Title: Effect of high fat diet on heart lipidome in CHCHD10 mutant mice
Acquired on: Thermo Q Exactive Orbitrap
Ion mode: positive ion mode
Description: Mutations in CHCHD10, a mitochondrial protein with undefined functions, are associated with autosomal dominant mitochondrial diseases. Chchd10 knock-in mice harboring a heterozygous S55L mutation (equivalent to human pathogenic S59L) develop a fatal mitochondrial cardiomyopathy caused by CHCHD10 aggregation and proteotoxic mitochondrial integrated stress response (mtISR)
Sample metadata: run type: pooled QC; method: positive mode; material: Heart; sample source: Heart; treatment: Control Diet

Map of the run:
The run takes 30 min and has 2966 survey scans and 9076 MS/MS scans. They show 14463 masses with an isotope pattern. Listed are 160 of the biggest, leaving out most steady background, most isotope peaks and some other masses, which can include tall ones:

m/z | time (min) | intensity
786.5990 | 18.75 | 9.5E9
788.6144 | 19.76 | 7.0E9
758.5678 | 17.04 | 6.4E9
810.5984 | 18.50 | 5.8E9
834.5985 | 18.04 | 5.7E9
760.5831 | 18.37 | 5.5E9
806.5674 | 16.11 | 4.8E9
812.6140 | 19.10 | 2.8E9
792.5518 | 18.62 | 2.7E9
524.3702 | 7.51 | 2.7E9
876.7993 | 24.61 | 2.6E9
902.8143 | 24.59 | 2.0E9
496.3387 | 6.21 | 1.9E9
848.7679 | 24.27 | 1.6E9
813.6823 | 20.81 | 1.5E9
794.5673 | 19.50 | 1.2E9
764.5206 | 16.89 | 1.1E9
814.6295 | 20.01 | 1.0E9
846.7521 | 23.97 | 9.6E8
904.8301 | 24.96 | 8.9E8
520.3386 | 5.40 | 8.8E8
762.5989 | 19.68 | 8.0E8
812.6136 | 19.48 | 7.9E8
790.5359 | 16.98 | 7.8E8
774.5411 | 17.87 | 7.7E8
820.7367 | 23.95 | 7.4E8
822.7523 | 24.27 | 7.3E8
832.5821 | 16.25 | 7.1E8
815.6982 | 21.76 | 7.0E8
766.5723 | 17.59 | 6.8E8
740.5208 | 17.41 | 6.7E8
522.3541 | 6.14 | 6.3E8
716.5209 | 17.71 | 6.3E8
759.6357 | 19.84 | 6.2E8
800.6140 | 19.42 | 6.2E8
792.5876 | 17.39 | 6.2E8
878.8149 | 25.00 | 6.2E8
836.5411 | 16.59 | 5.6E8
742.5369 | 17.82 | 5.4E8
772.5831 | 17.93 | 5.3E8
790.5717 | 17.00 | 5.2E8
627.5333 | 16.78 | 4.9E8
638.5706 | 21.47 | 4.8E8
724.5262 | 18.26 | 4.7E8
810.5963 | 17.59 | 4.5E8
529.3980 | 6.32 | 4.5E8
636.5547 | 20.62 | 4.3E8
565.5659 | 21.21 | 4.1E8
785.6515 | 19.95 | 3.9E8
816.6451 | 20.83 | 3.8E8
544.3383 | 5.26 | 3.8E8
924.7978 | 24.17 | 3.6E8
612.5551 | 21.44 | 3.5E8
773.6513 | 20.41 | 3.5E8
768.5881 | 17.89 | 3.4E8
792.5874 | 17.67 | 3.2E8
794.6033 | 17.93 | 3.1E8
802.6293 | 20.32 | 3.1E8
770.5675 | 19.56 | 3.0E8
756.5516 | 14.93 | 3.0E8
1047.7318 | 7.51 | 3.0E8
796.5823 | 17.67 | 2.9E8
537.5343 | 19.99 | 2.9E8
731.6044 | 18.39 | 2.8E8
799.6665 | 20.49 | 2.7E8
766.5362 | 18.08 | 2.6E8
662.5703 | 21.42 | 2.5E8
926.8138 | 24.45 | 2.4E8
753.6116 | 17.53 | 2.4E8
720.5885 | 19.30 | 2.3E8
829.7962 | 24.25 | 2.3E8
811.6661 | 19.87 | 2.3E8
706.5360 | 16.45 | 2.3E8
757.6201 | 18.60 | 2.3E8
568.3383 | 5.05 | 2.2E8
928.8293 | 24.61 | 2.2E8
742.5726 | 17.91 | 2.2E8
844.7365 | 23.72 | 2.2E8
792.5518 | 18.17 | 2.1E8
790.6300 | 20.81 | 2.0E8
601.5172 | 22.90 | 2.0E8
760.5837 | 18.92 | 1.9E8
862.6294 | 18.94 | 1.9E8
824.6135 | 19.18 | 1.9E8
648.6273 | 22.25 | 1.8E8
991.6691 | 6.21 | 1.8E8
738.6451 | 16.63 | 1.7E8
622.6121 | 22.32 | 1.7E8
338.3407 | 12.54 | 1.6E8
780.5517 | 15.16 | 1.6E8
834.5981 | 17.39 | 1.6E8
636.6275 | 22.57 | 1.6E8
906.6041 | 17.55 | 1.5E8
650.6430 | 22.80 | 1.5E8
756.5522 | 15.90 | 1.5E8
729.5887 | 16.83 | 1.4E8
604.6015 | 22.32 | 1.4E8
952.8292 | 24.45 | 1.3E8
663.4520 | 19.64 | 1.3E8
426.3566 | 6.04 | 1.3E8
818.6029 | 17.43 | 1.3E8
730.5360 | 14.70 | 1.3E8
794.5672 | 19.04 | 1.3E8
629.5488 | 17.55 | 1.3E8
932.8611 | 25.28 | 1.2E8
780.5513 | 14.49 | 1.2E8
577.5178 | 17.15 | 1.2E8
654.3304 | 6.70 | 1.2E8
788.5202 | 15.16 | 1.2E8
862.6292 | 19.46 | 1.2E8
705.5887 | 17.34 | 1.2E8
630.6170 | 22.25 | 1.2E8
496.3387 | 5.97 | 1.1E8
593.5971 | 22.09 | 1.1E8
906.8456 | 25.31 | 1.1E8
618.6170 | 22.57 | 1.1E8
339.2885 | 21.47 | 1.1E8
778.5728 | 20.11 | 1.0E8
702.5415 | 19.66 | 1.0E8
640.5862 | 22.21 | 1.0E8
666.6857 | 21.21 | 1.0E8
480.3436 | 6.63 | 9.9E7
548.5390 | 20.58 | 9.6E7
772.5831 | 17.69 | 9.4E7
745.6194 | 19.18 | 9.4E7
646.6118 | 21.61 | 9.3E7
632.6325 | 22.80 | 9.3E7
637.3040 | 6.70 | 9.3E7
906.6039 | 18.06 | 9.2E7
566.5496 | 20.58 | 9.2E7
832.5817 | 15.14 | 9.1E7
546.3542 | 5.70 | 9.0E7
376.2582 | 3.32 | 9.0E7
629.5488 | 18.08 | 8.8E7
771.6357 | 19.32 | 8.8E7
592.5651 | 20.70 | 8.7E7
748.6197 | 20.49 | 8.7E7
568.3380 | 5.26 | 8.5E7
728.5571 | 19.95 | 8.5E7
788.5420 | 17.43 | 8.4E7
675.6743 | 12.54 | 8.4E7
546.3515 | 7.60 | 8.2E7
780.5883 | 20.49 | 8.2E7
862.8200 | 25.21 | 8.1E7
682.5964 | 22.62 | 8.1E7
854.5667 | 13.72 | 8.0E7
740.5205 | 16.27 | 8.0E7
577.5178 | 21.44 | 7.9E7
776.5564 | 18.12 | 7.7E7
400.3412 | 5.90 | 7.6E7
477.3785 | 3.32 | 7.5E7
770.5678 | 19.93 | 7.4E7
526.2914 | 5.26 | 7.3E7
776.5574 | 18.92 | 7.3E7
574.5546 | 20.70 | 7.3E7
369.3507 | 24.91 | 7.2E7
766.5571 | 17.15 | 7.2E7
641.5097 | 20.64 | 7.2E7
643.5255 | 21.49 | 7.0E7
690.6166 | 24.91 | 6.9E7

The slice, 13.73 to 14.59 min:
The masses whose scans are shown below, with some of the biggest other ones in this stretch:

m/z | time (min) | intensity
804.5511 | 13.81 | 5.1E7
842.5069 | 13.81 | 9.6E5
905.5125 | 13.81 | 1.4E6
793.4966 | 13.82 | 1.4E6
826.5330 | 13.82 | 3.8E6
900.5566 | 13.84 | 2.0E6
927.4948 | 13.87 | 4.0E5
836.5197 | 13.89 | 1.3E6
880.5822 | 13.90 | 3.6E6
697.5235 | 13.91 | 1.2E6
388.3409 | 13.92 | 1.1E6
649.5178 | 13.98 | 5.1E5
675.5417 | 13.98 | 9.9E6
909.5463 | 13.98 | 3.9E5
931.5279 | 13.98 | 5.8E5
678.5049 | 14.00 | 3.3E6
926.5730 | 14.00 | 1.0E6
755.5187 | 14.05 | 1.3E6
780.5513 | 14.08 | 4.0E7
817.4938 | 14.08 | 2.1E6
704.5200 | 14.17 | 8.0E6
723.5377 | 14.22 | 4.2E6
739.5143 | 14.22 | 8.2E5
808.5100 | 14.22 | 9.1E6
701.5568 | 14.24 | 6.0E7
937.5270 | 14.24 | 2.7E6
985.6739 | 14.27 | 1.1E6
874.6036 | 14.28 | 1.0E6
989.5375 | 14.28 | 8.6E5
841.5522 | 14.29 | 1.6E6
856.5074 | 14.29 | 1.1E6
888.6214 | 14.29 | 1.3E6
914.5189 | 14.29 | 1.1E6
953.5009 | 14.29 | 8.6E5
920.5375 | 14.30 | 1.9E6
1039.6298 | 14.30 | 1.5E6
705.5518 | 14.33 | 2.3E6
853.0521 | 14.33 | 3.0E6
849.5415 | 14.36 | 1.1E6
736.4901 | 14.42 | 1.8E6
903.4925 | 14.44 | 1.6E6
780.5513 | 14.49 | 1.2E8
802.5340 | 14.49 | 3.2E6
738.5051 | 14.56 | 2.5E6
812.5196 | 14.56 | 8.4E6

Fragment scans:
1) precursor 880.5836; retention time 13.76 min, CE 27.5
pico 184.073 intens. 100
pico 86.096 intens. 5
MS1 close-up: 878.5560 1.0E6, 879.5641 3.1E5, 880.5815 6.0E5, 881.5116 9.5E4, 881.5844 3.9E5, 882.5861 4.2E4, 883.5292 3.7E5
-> Best ion formula, uncertain: C52H83NO8P+. (p = 0.74).
Assigned peaks: 86.096 C5H12N+

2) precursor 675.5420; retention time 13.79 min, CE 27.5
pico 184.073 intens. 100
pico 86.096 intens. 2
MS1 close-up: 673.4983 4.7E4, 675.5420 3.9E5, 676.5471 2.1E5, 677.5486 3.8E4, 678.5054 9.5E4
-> C37H76N2O6P+; most likely C37H75N2O6P as [M+H]+. No structure assigned. (p = 0.95)

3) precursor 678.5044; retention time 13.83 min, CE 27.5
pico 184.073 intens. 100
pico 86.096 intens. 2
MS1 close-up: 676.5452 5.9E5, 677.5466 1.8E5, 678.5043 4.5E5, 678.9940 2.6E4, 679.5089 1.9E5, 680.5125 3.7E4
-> C36H73NO8P+; most likely C36H72NO8P as [M+H]+. No structure assigned. (p = 1.00) Class: Glycerophospholipids.

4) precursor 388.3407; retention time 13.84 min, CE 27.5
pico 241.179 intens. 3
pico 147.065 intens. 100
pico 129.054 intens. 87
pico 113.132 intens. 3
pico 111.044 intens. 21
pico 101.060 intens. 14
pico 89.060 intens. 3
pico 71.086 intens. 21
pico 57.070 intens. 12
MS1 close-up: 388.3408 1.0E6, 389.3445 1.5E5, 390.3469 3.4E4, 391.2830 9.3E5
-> Composition C22H46NO4+; not identified further. (p = 1.00). Class: Fatty Acyls.
Assigned peaks: 57.070 C4H9+; 71.086 C5H11+; 101.060 C5H9O2+; 111.044 C6H7O2+; 129.054 C6H9O3+; 147.065 C6H11O4+

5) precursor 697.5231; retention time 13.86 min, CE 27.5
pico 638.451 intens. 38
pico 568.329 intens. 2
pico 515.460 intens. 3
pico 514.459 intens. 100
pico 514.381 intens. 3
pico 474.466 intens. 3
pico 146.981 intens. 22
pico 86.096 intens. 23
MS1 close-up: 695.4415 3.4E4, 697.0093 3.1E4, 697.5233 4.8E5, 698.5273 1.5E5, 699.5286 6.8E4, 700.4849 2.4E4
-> [M+Na]+ of SM 32:1;O2, C37H75N2O6P. (p = 0.97).
Assigned peaks: 86.096 C5H12N+; 146.981 C2H5NaO4P+; 514.459 C32H61NNaO2+; 638.451 C34H66NNaO6P+ loss of C3H9N

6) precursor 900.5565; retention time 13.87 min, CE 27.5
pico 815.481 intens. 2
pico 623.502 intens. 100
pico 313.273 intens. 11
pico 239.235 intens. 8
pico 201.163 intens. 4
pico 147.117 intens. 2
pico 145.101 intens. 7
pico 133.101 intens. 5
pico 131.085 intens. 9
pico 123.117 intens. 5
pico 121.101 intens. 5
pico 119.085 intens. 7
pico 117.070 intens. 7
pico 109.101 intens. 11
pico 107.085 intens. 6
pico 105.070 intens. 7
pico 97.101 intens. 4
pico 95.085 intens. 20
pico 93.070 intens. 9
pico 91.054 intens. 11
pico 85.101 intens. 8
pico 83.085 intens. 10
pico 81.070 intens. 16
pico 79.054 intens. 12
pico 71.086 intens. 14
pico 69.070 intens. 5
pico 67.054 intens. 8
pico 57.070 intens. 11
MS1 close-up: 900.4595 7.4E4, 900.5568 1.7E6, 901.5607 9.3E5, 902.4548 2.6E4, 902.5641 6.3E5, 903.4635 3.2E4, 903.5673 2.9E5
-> phosphatidylinositol; PI 38:6; C47H79O13P; [M+NH4]+.
Assigned peaks: 57.070 C4H9+; 67.054 C5H7+; 69.070 C5H9+; 71.086 C5H11+; 79.054 C6H7+; 81.070 C6H9+; 83.085 C6H11+; 85.101 C6H13+; 91.054 C7H7+; 93.070 C7H9+; 95.085 C7H11+; 97.101 C7H13+; 105.070 C8H9+; 107.085 C8H11+; 109.101 C8H13+; 117.070 C9H9+; 119.085 C9H11+; 121.101 C9H13+; 123.117 C9H15+; 131.085 C10H11+; 133.101 C10H13+; 145.101 C11H13+; 201.163 C15H21+; 313.273 C19H37O3+

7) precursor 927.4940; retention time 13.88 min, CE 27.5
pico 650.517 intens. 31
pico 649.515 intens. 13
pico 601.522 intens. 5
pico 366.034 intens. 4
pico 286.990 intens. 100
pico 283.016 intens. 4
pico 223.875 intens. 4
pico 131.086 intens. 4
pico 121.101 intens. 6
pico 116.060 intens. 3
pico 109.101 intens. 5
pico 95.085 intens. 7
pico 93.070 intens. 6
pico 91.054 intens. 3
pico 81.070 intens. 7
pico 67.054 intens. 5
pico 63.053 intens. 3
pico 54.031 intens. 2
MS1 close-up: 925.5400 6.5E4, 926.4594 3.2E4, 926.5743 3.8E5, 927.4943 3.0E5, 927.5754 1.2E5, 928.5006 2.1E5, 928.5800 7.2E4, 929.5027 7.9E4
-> Elutes with scan 6, and together they fit one molecule, C47H79O13P, as [M+NH4]+ there and [M+2Na-H]+ here. Going by this scan only: By mass alone: 121.101 C9H13+, 95.085 C7H11+, 93.070 C7H9+, 81.070 C6H9+.

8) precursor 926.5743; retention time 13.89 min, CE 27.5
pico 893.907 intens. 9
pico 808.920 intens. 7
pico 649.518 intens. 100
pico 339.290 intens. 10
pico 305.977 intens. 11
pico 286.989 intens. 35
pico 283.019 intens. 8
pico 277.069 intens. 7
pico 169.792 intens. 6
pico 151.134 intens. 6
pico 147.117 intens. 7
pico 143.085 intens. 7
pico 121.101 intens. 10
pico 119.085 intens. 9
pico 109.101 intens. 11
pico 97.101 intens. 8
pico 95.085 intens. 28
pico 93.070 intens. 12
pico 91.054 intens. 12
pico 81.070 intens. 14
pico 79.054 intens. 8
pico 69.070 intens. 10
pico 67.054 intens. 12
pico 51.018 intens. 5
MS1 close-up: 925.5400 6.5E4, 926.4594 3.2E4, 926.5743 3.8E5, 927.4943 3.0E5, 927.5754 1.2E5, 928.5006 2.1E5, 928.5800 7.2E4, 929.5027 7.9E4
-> phosphatidylinositol; PI 40:7; C49H81O13P; [M+NH4]+.
Assigned peaks: 67.054 C5H7+; 69.070 C5H9+; 79.054 C6H7+; 81.070 C6H9+; 91.054 C7H7+; 93.070 C7H9+; 95.085 C7H11+; 97.101 C7H13+; 109.101 C8H13+; 119.085 C9H11+; 121.101 C9H13+; 143.085 C11H11+; 147.117 C11H15+; 277.069 C14H13O6+; 305.977 C9H7O10P+•; 339.290 C21H39O3+

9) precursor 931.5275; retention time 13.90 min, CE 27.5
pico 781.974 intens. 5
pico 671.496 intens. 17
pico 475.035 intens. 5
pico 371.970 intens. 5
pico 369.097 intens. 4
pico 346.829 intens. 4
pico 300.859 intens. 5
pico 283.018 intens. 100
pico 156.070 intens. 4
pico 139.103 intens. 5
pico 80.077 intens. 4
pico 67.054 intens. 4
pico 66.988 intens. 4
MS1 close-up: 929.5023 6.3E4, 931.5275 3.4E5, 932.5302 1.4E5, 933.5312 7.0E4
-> Appears at about the same time as scan 8, and the two masses fit one molecule, C49H81O13P, as [M+NH4]+ there and [M+Na]+ here. So this ion is probably C49H81NaO13P+.
Assigned peaks: 283.018 C6H13NaO9P+; 369.097 C20H17O7+; 671.496 C36H73NaO7P+

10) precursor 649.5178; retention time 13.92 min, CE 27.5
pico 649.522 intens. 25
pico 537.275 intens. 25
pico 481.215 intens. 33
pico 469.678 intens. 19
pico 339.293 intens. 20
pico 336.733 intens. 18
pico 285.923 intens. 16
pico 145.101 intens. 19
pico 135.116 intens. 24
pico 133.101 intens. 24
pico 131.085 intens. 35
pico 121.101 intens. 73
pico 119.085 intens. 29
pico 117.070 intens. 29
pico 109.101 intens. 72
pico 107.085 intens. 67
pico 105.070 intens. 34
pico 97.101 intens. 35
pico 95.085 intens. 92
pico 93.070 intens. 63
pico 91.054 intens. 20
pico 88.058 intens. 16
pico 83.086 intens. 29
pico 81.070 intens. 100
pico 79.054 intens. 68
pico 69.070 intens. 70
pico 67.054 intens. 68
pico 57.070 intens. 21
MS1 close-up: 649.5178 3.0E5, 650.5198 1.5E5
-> Appears at about the same time as scan 8, which has this ion among its fragments, so it may be a piece formed before the scan. Going by this scan only: C43H69O4+; most likely C43H70O5 as [M+H-H2O]+. No structure assigned. (p = 0.85). Class: Glycerolipids.
Assigned peaks: 57.070 C4H9+; 67.054 C5H7+; 69.070 C5H9+; 79.054 C6H7+; 81.070 C6H9+; 83.086 C6H11+; 91.054 C7H7+; 93.070 C7H9+; 95.085 C7H11+; 97.101 C7H13+; 105.070 C8H9+; 107.085 C8H11+; 109.101 C8H13+; 117.070 C9H9+; 119.085 C9H11+; 121.101 C9H13+; 131.085 C10H11+; 133.101 C10H13+; 135.116 C10H15+; 145.101 C11H13+; 649.522 C43H69O4+ precursor

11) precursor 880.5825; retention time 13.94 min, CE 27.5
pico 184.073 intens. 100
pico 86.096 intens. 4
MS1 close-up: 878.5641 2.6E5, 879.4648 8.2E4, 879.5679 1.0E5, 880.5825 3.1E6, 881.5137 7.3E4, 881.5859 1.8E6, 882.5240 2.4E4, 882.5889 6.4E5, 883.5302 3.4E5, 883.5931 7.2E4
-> Best ion formula, uncertain: C52H83NO8P+. (p = 0.74).
Assigned peaks: 86.096 C5H12N+

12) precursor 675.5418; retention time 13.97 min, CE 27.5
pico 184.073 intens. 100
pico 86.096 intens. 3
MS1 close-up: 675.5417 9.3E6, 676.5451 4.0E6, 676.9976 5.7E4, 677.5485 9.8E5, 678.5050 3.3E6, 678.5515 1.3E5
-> C37H76N2O6P+; most likely C37H75N2O6P as [M+H]+. No structure assigned. (p = 0.95)

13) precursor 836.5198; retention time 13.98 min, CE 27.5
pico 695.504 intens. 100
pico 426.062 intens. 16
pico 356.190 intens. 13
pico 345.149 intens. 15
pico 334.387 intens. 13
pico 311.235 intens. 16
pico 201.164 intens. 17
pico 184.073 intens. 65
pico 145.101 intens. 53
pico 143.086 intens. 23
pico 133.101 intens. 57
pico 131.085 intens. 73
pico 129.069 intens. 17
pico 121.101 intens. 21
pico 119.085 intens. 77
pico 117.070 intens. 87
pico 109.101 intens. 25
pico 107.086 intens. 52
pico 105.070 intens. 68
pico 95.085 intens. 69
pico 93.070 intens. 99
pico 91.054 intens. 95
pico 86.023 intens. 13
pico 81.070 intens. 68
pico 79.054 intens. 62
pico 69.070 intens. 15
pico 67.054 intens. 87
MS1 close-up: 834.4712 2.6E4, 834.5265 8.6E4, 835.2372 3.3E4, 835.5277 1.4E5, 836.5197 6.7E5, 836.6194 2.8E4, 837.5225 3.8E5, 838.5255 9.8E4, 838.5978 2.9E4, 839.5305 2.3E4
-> Composition C49H75NO8P+; not identified further. (p = 0.95). Class: Glycerophospholipids.
Assigned peaks: 67.054 C5H7+; 69.070 C5H9+; 79.054 C6H7+; 81.070 C6H9+; 86.023 C3H4NO2+; 91.054 C7H7+; 93.070 C7H9+; 95.085 C7H11+; 105.070 C8H9+; 107.086 C8H11+; 109.101 C8H13+; 117.070 C9H9+; 119.085 C9H11+; 121.101 C9H13+; 129.069 C10H9+; 131.085 C10H11+; 133.101 C10H13+; 143.086 C11H11+; 145.101 C11H13+; 201.164 C15H21+; 311.235 C22H31O+; 695.504 C47H67O4+

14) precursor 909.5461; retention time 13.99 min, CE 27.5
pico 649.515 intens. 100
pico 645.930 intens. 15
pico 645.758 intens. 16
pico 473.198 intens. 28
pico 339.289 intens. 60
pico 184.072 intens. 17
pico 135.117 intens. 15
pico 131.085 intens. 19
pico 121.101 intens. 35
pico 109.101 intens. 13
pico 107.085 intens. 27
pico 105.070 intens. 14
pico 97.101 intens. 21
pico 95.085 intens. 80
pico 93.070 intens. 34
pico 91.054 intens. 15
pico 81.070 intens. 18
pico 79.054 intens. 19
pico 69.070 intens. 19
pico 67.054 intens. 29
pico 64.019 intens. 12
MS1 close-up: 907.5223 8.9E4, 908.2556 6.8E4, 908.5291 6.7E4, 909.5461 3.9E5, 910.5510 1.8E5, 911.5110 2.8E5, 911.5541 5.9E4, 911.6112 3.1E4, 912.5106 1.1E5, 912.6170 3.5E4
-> Comes out with scan 8, and the two masses fit one molecule, C49H81O13P, as [M+NH4]+ there and [M+H]+ here. A weak lead: PI 40:7, C49H81O13P, [M+H]+. A better scan would help confirm this. (p = 0.66).
Assigned peaks: 67.054 C5H7+; 69.070 C5H9+; 79.054 C6H7+; 81.070 C6H9+; 91.054 C7H7+; 93.070 C7H9+; 95.085 C7H11+; 97.101 C7H13+; 105.070 C8H9+; 107.085 C8H11+; 109.101 C8H13+; 121.101 C9H13+; 131.085 C10H11+; 135.117 C10H15+; 339.289 C21H39O3+; 649.515 C36H74O7P+

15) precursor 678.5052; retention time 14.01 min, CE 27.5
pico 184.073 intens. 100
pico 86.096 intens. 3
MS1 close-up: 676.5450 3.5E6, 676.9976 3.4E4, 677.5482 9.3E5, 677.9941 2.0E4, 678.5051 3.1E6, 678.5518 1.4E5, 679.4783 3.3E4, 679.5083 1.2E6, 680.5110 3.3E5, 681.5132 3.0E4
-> C36H73NO8P+; most likely C36H72NO8P as [M+H]+. No structure assigned. (p = 1.00) Class: Glycerophospholipids.

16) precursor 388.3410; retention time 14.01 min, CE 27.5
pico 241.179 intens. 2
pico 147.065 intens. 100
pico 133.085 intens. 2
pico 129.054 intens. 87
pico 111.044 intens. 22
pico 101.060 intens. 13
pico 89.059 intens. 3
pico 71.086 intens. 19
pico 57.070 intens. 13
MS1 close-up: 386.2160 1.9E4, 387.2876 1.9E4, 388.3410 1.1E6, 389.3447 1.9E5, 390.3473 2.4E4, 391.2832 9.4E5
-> Composition C22H46NO4+; not identified further. (p = 1.00). Class: Fatty Acyls.
Assigned peaks: 57.070 C4H9+; 71.086 C5H11+; 101.060 C5H9O2+; 111.044 C6H7O2+; 129.054 C6H9O3+; 147.065 C6H11O4+

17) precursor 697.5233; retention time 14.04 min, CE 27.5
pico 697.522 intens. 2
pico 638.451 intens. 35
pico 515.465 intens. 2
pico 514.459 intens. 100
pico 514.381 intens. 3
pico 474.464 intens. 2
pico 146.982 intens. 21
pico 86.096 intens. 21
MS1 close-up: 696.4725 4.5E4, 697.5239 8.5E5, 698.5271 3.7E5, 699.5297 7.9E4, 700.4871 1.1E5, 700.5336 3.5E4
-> [M+Na]+ of SM 32:1;O2, C37H75N2O6P. (p = 0.97).
Assigned peaks: 86.096 C5H12N+; 146.982 C2H5NaO4P+; 514.459 C32H61NNaO2+; 638.451 C34H66NNaO6P+ loss of C3H9N; 697.522 C37H75N2NaO6P+ precursor

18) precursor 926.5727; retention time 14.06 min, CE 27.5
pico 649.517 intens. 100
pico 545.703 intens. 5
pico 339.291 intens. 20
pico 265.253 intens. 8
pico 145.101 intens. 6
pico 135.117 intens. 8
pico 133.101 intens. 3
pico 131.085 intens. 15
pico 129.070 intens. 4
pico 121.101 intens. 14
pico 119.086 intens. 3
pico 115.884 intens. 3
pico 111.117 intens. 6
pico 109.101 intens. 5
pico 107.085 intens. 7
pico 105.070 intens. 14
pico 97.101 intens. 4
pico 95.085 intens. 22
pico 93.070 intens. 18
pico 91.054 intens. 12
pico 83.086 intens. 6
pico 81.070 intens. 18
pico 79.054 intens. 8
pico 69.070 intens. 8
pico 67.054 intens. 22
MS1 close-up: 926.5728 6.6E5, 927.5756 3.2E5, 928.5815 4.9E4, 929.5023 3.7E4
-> phosphatidylinositol; PI 40:7; C49H81O13P; [M+NH4]+.
Assigned peaks: 67.054 C5H7+; 69.070 C5H9+; 79.054 C6H7+; 81.070 C6H9+; 83.086 C6H11+; 91.054 C7H7+; 93.070 C7H9+; 95.085 C7H11+; 97.101 C7H13+; 105.070 C8H9+; 107.085 C8H11+; 109.101 C8H13+; 111.117 C8H15+; 121.101 C9H13+; 131.085 C10H11+; 135.117 C10H15+; 145.101 C11H13+; 265.253 C18H33O+; 339.291 C24H37N+•

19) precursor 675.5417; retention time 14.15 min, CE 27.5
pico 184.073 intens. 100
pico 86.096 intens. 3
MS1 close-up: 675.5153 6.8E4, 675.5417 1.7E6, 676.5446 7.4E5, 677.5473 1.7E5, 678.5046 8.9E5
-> C37H76N2O6P+; most likely C37H75N2O6P as [M+H]+. No structure assigned. (p = 0.95)

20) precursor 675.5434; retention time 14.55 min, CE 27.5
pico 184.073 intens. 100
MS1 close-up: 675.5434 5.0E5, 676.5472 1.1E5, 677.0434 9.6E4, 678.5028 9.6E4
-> C37H76N2O6P+; most likely C37H75N2O6P as [M+H]+. No structure assigned. A better scan would help confirm this. (p = 0.84)

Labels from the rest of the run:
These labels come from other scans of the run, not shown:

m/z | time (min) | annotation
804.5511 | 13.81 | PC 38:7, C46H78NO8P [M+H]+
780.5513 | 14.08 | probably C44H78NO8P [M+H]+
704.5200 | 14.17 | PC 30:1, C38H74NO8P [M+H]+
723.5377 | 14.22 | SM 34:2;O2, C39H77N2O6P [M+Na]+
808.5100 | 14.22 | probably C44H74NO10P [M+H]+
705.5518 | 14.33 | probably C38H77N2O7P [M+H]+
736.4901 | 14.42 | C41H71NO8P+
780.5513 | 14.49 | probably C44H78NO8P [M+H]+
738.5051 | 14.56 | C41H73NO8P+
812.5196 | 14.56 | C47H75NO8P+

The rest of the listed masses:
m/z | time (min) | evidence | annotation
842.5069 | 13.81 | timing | probably [M+K]+ of the molecule that gives 804.5511 (PC 38:7)
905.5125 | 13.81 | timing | probably [M+Na]+ of the molecule that gives 900.5566 (PI 38:6)
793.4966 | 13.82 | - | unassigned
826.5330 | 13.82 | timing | probably [M+Na]+ of the molecule that gives 804.5511 (PC 38:7)
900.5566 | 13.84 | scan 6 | PI 38:6, C47H79O13P [M+NH4]+
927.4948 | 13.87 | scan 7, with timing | probably [M+2Na-H]+ of the molecule that gives 900.5566 (PI 38:6)
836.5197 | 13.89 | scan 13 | C49H75NO8P+
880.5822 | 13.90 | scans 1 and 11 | tentatively C52H83NO8P+
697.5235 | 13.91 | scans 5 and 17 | SM 32:1;O2, C37H75N2O6P [M+Na]+
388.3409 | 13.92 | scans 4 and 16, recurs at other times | C22H46NO4+ (perhaps background, or a peak's tail)
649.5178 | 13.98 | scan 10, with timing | C43H69O4+, probably an in-source fragment of the molecule that gives 926.5730 (PI 40:7)
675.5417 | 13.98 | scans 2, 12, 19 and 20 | probably C37H75N2O6P [M+H]+
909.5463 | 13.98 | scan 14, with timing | probably [M+H]+ of the molecule that gives 926.5730 (PI 40:7)
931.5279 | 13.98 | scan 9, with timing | probably [M+Na]+ of the molecule that gives 926.5730 (PI 40:7)
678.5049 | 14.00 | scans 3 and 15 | probably C36H72NO8P [M+H]+
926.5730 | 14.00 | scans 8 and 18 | PI 40:7, C49H81O13P [M+NH4]+
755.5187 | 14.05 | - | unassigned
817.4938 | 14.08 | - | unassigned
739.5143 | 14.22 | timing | probably [M+K]+ of the molecule that gives 723.5377 (SM 34:2;O2)
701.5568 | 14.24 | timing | probably [M+H]+ of the molecule that gives 723.5377 (SM 34:2;O2)
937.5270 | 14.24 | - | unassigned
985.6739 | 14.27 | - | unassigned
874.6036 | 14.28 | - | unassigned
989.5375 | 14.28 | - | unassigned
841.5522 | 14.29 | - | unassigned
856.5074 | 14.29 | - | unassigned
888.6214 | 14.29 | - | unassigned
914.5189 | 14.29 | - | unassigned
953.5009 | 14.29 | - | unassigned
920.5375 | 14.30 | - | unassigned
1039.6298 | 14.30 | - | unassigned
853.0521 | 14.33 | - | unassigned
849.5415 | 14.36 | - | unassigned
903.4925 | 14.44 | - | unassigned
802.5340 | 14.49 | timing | probably [M+Na]+ of the molecule that gives 780.5513 (C44H78NO8P)

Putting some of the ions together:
- At 13.81 min, 3 masses probably come from one molecule, PC 38:7 (C46H78NO8P): 804.5511 [M+H]+, 826.5330 [M+Na]+ and 842.5069 [M+K]+.
- At 13.84 min, 3 masses probably come from one molecule, PI 38:6 (C47H79O13P): 900.5566 [M+NH4]+, 905.5125 [M+Na]+ and 927.4948 [M+2Na-H]+.
- At 14.00 min, 4 masses probably come from one molecule, PI 40:7 (C49H81O13P): 926.5730 [M+NH4]+, 909.5463 [M+H]+, 931.5279 [M+Na]+ and 649.5178 fragment.
- At 14.22 min, 3 masses probably come from one molecule, SM 34:2;O2 (C39H77N2O6P): 723.5377 [M+Na]+, 701.5568 [M+H]+ and 739.5143 [M+K]+.
- At 14.49 min, 2 masses probably come from one molecule, C44H78NO8P: 780.5513 [M+H]+ and 802.5340 [M+Na]+.